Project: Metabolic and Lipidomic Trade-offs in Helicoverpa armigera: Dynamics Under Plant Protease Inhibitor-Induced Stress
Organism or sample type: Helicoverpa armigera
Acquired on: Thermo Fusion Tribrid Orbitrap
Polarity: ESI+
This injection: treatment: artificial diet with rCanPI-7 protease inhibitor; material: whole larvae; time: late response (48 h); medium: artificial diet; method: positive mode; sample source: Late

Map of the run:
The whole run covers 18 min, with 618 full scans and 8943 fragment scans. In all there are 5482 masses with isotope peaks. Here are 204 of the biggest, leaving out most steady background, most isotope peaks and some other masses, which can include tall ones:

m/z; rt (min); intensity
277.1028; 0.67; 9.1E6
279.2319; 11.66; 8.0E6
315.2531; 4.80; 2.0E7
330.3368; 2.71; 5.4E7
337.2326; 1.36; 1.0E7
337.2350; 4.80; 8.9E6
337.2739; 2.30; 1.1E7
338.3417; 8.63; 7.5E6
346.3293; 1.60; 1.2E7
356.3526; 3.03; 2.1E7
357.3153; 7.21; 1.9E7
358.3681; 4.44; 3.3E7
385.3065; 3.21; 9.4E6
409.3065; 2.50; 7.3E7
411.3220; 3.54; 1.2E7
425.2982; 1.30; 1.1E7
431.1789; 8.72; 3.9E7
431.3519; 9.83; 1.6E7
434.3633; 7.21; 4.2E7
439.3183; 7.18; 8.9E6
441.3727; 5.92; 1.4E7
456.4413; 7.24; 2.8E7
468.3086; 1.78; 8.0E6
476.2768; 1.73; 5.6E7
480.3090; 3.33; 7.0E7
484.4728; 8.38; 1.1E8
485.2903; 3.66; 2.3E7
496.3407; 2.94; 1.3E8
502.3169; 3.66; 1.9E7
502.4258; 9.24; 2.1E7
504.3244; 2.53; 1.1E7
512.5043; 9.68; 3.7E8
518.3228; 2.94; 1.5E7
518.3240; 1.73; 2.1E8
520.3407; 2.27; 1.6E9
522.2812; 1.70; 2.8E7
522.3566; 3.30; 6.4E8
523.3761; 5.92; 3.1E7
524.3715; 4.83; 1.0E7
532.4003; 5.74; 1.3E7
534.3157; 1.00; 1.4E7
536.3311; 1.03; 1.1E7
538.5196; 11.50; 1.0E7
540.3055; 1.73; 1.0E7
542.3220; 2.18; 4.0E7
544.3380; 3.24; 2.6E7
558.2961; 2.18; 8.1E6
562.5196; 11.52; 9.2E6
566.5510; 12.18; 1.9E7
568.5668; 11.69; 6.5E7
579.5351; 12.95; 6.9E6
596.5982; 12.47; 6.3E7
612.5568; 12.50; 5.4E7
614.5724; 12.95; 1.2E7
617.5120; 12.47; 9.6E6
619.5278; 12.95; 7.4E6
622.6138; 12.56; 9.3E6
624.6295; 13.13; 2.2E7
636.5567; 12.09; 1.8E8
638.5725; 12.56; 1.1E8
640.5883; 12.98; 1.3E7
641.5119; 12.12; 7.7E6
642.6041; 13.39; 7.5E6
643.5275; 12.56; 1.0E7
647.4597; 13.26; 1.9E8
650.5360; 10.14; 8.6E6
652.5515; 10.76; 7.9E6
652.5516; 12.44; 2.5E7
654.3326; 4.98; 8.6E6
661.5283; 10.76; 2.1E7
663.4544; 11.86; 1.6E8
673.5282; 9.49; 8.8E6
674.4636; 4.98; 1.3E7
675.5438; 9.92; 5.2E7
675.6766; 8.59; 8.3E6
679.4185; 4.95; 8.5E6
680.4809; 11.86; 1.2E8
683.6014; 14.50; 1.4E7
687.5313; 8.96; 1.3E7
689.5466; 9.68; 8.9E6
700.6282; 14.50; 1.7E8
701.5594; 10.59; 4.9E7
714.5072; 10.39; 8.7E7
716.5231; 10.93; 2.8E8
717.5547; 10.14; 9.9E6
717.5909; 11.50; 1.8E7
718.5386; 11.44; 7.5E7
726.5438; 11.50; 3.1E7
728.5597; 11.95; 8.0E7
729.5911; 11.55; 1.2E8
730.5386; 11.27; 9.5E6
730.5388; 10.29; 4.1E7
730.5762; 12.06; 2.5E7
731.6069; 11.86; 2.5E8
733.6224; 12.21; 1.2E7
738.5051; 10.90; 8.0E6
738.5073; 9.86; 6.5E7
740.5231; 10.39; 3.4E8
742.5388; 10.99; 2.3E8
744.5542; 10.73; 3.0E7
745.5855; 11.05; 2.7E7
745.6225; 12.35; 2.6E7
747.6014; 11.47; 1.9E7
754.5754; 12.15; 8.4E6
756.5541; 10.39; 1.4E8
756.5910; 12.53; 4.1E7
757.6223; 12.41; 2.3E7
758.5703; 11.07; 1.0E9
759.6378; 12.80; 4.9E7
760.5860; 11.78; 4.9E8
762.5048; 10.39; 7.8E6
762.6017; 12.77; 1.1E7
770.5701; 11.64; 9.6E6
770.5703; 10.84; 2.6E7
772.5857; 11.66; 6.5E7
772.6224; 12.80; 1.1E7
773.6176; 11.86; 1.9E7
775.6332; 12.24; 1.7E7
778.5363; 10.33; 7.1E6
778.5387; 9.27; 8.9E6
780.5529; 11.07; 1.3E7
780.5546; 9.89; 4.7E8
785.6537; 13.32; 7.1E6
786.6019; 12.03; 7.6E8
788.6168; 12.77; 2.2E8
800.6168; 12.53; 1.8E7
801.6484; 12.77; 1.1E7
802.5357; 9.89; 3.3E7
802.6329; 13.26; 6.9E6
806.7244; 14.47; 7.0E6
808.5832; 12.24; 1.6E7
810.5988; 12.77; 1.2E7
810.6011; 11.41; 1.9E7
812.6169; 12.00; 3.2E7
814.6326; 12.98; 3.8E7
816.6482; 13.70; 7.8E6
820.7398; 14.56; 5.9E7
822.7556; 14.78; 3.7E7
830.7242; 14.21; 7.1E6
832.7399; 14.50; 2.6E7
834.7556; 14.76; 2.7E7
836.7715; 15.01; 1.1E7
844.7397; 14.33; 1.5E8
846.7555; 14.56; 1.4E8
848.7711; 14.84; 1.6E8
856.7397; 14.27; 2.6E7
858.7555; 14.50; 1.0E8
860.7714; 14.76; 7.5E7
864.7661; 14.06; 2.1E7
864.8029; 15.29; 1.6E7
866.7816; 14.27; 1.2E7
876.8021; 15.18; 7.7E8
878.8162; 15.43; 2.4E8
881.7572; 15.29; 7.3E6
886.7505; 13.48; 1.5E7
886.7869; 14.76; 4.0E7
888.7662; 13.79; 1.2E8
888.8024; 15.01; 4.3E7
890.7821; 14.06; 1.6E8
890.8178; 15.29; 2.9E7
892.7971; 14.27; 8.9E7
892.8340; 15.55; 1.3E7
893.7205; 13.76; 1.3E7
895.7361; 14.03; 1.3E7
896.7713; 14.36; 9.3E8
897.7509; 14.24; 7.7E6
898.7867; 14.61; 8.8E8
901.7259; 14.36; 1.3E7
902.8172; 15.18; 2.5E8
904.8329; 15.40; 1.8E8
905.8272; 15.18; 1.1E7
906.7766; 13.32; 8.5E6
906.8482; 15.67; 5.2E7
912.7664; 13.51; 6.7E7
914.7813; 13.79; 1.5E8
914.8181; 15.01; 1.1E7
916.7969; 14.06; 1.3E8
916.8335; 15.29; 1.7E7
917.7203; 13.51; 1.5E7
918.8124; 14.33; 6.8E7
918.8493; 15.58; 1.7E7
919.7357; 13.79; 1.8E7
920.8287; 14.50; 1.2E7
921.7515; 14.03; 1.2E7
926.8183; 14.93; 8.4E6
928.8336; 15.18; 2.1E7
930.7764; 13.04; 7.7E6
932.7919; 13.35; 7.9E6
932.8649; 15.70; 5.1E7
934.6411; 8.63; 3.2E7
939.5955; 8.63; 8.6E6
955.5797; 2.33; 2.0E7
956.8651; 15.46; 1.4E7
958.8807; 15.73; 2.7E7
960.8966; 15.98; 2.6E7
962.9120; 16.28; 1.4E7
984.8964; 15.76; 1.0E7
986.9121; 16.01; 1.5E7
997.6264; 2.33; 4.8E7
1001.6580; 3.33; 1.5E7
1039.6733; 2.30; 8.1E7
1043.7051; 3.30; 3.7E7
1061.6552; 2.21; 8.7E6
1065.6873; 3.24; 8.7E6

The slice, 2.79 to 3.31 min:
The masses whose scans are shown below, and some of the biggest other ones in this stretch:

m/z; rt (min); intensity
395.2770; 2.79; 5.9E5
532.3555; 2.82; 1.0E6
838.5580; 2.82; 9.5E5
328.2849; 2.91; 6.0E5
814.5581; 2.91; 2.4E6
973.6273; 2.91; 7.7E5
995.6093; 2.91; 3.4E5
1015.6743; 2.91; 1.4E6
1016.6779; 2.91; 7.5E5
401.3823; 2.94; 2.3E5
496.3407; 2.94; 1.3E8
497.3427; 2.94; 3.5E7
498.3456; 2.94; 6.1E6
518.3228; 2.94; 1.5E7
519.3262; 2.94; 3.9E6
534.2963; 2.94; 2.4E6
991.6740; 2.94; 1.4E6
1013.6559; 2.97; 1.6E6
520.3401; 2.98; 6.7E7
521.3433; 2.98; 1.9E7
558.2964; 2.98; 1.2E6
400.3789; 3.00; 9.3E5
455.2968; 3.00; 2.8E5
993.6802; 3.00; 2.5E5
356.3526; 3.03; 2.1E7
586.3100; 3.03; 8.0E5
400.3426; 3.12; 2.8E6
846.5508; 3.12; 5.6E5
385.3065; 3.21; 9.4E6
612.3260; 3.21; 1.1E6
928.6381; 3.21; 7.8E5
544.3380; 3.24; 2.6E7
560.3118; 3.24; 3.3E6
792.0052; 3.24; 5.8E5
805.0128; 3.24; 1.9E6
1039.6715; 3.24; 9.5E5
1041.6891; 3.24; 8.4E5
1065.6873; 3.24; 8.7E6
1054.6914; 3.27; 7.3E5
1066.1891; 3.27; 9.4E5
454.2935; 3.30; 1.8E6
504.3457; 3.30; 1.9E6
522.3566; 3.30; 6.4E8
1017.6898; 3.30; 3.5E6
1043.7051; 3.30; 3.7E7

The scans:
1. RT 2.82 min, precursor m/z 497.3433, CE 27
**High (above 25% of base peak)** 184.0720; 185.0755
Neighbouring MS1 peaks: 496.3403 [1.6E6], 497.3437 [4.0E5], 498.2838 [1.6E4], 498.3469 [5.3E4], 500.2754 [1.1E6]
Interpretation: The ion is C24H51NO7P+. Estimated probability 0.97. Class: Glycerophospholipids. What was isolated is the M+1 isotope of that ion.

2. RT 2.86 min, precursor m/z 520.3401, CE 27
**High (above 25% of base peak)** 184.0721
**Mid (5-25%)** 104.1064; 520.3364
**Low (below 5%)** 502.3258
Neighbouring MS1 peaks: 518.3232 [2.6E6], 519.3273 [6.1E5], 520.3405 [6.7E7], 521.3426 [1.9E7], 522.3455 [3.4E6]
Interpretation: C26H51NO7P+; most likely C26H50NO7P as [M+H]+. No structure assigned. Estimated probability 0.97. Class: Glycerophospholipids.
Peak formulas, by exact mass: 104.1064 = C5H14NO+; 184.0721 = C5H15NO4P+; 502.3258 = C26H49NO6P+ (H2O lost); 520.3364 = C26H51NO7P+ precursor

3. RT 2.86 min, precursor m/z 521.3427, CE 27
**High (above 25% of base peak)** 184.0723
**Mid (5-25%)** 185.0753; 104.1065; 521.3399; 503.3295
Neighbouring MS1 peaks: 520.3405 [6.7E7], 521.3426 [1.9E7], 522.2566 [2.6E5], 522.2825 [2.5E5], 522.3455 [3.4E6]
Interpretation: Likely the lipid LPC 18:2 (C26H50NO7P, [M+H]+). What was isolated is the M+1 isotope of that ion. Estimated probability 0.80.

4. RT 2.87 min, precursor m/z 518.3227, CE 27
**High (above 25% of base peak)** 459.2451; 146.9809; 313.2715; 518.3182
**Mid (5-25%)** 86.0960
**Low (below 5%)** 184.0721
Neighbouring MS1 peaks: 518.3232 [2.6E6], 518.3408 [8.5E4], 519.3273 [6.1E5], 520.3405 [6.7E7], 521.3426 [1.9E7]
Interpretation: A weak lead: LPC 16:0, C24H50NO7P, [M+Na]+. Estimated probability 0.64.
Peak formulas, by exact mass: 86.0960 = C5H12N+; 146.9809 = C2H5NaO4P+; 313.2715 = C19H37O3+; 459.2451 = C21H41NaO7P+ (C3H9N lost); 518.3182 = C24H50NNaO7P+ precursor

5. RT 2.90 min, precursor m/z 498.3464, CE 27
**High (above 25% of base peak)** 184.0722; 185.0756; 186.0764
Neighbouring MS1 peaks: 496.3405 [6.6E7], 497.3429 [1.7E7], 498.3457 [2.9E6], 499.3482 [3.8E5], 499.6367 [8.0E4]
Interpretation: Ion formula probably C24H51NO7P+. What was isolated is the M+2 isotope of that ion. Estimated probability 0.89.

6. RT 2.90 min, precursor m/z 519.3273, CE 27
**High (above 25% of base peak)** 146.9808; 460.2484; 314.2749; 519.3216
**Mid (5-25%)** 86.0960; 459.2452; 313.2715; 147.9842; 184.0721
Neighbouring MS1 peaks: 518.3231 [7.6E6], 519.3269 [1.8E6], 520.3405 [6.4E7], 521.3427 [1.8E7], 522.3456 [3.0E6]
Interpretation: A weak lead: LPC 16:0, C24H50NO7P, [M+Na]+. What was isolated is the M+1 isotope of that ion. Estimated probability 0.54.

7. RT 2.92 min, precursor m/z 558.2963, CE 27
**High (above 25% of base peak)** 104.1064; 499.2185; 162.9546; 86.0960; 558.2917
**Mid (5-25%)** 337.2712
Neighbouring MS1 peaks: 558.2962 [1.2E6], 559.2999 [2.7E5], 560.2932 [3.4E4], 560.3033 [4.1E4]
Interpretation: Likely the lipid LPC 18:2 (C26H50NO7P, [M+K]+). Estimated probability 0.80.
Peak formulas, by exact mass: 86.0960 = C5H12N+; 104.1064 = C5H14NO+; 162.9546 = C2H5KO4P+; 337.2712 = C21H37O3+; 499.2185 = C23H41KO7P+ (C3H9N lost); 558.2917 = C26H50KNO7P+ precursor

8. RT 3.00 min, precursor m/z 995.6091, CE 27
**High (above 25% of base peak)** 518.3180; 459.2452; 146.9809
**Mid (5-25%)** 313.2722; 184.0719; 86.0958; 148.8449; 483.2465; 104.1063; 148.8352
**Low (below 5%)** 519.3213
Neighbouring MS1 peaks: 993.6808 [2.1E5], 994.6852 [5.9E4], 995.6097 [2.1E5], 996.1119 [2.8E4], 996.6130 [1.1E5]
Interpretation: Small ions: 104.1063 C5H14NO+, 86.0958 C5H12N+.

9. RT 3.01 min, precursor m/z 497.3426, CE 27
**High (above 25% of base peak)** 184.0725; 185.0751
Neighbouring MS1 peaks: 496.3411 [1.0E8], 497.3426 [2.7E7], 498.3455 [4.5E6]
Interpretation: The ion is C24H51NO7P+. What was isolated is the M+1 isotope of that ion. Estimated probability 0.91.

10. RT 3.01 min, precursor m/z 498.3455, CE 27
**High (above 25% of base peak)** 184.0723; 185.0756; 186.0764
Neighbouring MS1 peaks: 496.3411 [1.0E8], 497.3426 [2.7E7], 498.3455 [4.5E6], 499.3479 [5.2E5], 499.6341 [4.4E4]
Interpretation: Ion formula probably C24H51NO7P+. What was isolated is the M+2 isotope of that ion. Estimated probability 0.69.

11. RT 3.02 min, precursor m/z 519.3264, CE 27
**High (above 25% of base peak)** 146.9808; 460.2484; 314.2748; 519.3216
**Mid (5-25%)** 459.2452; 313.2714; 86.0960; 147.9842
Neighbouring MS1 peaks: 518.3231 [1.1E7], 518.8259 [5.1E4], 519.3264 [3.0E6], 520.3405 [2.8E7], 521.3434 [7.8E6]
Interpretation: The ion is C24H50NNaO7P+. What was isolated is the M+1 isotope of that ion.

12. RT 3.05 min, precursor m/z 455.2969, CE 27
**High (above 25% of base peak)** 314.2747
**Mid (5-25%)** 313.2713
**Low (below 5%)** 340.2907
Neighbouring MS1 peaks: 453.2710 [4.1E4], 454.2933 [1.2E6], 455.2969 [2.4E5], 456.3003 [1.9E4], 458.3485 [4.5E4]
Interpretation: The ion is C21H45NO7P+. What was isolated is the M+1 isotope of that ion.

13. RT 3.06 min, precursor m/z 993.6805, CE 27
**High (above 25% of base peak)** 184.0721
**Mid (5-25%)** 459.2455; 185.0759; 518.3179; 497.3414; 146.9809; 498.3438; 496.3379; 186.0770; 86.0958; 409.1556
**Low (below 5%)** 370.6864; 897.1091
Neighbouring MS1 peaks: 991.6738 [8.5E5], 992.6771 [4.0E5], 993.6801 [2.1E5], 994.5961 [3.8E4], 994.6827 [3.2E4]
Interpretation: Ion formula probably C48H101N2O14P2+. What was isolated is the M+2 isotope of that ion. Estimated probability 0.87.

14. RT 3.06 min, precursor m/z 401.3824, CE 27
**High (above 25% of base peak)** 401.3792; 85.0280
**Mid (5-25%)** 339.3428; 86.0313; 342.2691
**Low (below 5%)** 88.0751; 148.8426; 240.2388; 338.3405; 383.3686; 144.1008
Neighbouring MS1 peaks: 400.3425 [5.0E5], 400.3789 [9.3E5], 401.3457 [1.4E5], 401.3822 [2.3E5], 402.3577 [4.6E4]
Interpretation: Ion formula probably C24H50NO3+. What was isolated is the M+1 isotope of that ion. Estimated probability 0.90.

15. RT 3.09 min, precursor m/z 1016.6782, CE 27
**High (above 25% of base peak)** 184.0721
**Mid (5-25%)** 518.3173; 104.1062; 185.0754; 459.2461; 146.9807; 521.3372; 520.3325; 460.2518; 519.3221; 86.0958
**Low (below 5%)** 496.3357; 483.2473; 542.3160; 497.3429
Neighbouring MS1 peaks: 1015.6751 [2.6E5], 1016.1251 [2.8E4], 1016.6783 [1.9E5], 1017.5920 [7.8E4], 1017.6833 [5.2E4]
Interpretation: Small ions: 104.1062 C5H14NO+, 86.0958 C5H12N+.

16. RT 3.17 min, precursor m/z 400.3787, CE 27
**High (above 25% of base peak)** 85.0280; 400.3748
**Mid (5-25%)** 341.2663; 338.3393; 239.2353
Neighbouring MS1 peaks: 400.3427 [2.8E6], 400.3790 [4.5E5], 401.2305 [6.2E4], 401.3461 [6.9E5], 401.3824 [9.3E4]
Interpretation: Ion formula probably C24H50NO3+. A better scan would help confirm this. Estimated probability 0.90. The spectrum may be mixed.
Peak formulas, by exact mass: 85.0280 = C4H5O2+; 239.2353 = C16H31O+ (C8H19NO2 lost); 338.3393 = C22H44NO+ (C2H6O2 lost); 400.3748 = C24H50NO3+ precursor

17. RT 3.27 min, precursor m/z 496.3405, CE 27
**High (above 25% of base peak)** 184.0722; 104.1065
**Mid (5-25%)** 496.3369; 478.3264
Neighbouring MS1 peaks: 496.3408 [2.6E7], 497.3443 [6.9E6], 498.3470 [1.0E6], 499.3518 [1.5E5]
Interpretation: This mass peaks at the same time as that of scan 4, and the two masses fit one molecule, C24H50NO7P, as [M+Na]+ there and [M+H]+ here. Fragments are those of a lysophosphatidylcholine. Mass fits LPC 16:0, C24H50NO7P, as [M+H]+.
Peak formulas, by exact mass: 104.1065 = C5H14NO+; 184.0722 = C5H15NO4P+; 478.3264 = C24H49NO6P+ (H2O lost); 496.3369 = C24H51NO7P+ precursor

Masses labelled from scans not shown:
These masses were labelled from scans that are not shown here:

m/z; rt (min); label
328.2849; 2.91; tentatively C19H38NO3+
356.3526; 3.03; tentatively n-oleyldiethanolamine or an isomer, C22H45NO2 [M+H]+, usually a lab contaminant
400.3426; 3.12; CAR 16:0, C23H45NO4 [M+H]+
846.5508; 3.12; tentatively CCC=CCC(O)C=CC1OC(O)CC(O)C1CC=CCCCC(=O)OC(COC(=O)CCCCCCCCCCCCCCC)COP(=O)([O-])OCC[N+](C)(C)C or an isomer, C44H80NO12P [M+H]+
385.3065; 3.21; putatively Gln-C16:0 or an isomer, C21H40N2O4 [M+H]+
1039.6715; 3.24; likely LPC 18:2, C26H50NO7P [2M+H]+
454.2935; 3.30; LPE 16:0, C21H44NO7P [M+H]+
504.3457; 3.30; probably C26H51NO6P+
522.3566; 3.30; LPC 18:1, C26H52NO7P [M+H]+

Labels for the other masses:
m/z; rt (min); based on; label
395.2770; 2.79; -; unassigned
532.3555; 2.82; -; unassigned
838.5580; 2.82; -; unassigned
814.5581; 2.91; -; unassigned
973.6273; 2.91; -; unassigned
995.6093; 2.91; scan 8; unassigned
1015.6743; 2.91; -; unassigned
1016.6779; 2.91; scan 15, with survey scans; probably an isotope peak of 1015.6743
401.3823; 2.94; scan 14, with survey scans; probably an isotope peak of 400.3789
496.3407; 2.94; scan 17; LPC 16:0, C24H50NO7P [M+H]+
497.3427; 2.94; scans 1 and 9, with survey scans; probably an isotope peak of 496.3407
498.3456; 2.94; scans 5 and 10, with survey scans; probably an isotope peak of 496.3407
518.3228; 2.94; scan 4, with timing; probably [M+Na]+ of the molecule that gives 496.3407 (LPC 16:0)
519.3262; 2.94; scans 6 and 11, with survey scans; probably an isotope peak of 518.3228
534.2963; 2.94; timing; probably [M+K]+ of the molecule that gives 496.3407 (LPC 16:0)
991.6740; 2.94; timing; probably [2M+H]+ of the molecule that gives 496.3407 (LPC 16:0)
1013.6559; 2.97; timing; probably [2M+Na]+ of the molecule that gives 496.3407 (LPC 16:0)
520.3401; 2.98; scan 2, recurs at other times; probably C26H50NO7P [M+H]+ (perhaps background, or a peak's tail)
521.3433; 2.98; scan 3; perhaps an isotope peak of C26H51NO7P+
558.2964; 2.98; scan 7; likely LPC 18:2, C26H50NO7P [M+K]+
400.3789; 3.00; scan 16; tentatively C24H50NO3+ (the spectrum may be mixed)
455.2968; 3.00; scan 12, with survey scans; probably an isotope peak of 454.2934
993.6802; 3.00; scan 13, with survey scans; probably an isotope peak of 991.6740
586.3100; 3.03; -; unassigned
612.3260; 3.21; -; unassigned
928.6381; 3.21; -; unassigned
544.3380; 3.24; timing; probably [M+Na]+ of the molecule that gives 522.3566 (LPC 18:1)
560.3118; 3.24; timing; probably [M+K]+ of the molecule that gives 522.3566 (LPC 18:1)
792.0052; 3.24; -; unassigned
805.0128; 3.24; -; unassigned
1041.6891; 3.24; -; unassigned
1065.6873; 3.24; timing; probably [2M+Na]+ of the molecule that gives 522.3566 (LPC 18:1)
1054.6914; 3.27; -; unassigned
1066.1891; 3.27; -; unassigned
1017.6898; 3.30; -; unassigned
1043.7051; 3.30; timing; probably [2M+H]+ of the molecule that gives 522.3566 (LPC 18:1)

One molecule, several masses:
- At 2.94 min, 5 masses probably come from one molecule, LPC 16:0 (C24H50NO7P): 496.3407 [M+H]+, 518.3228 [M+Na]+, 534.2963 [M+K]+, 991.6740 [2M+H]+ and 1013.6559 [2M+Na]+.
- At 3.30 min, 5 masses probably come from one molecule, LPC 18:1 (C26H52NO7P): 522.3566 [M+H]+, 544.3380 [M+Na]+, 560.3118 [M+K]+, 1043.7051 [2M+H]+ and 1065.6873 [2M+Na]+.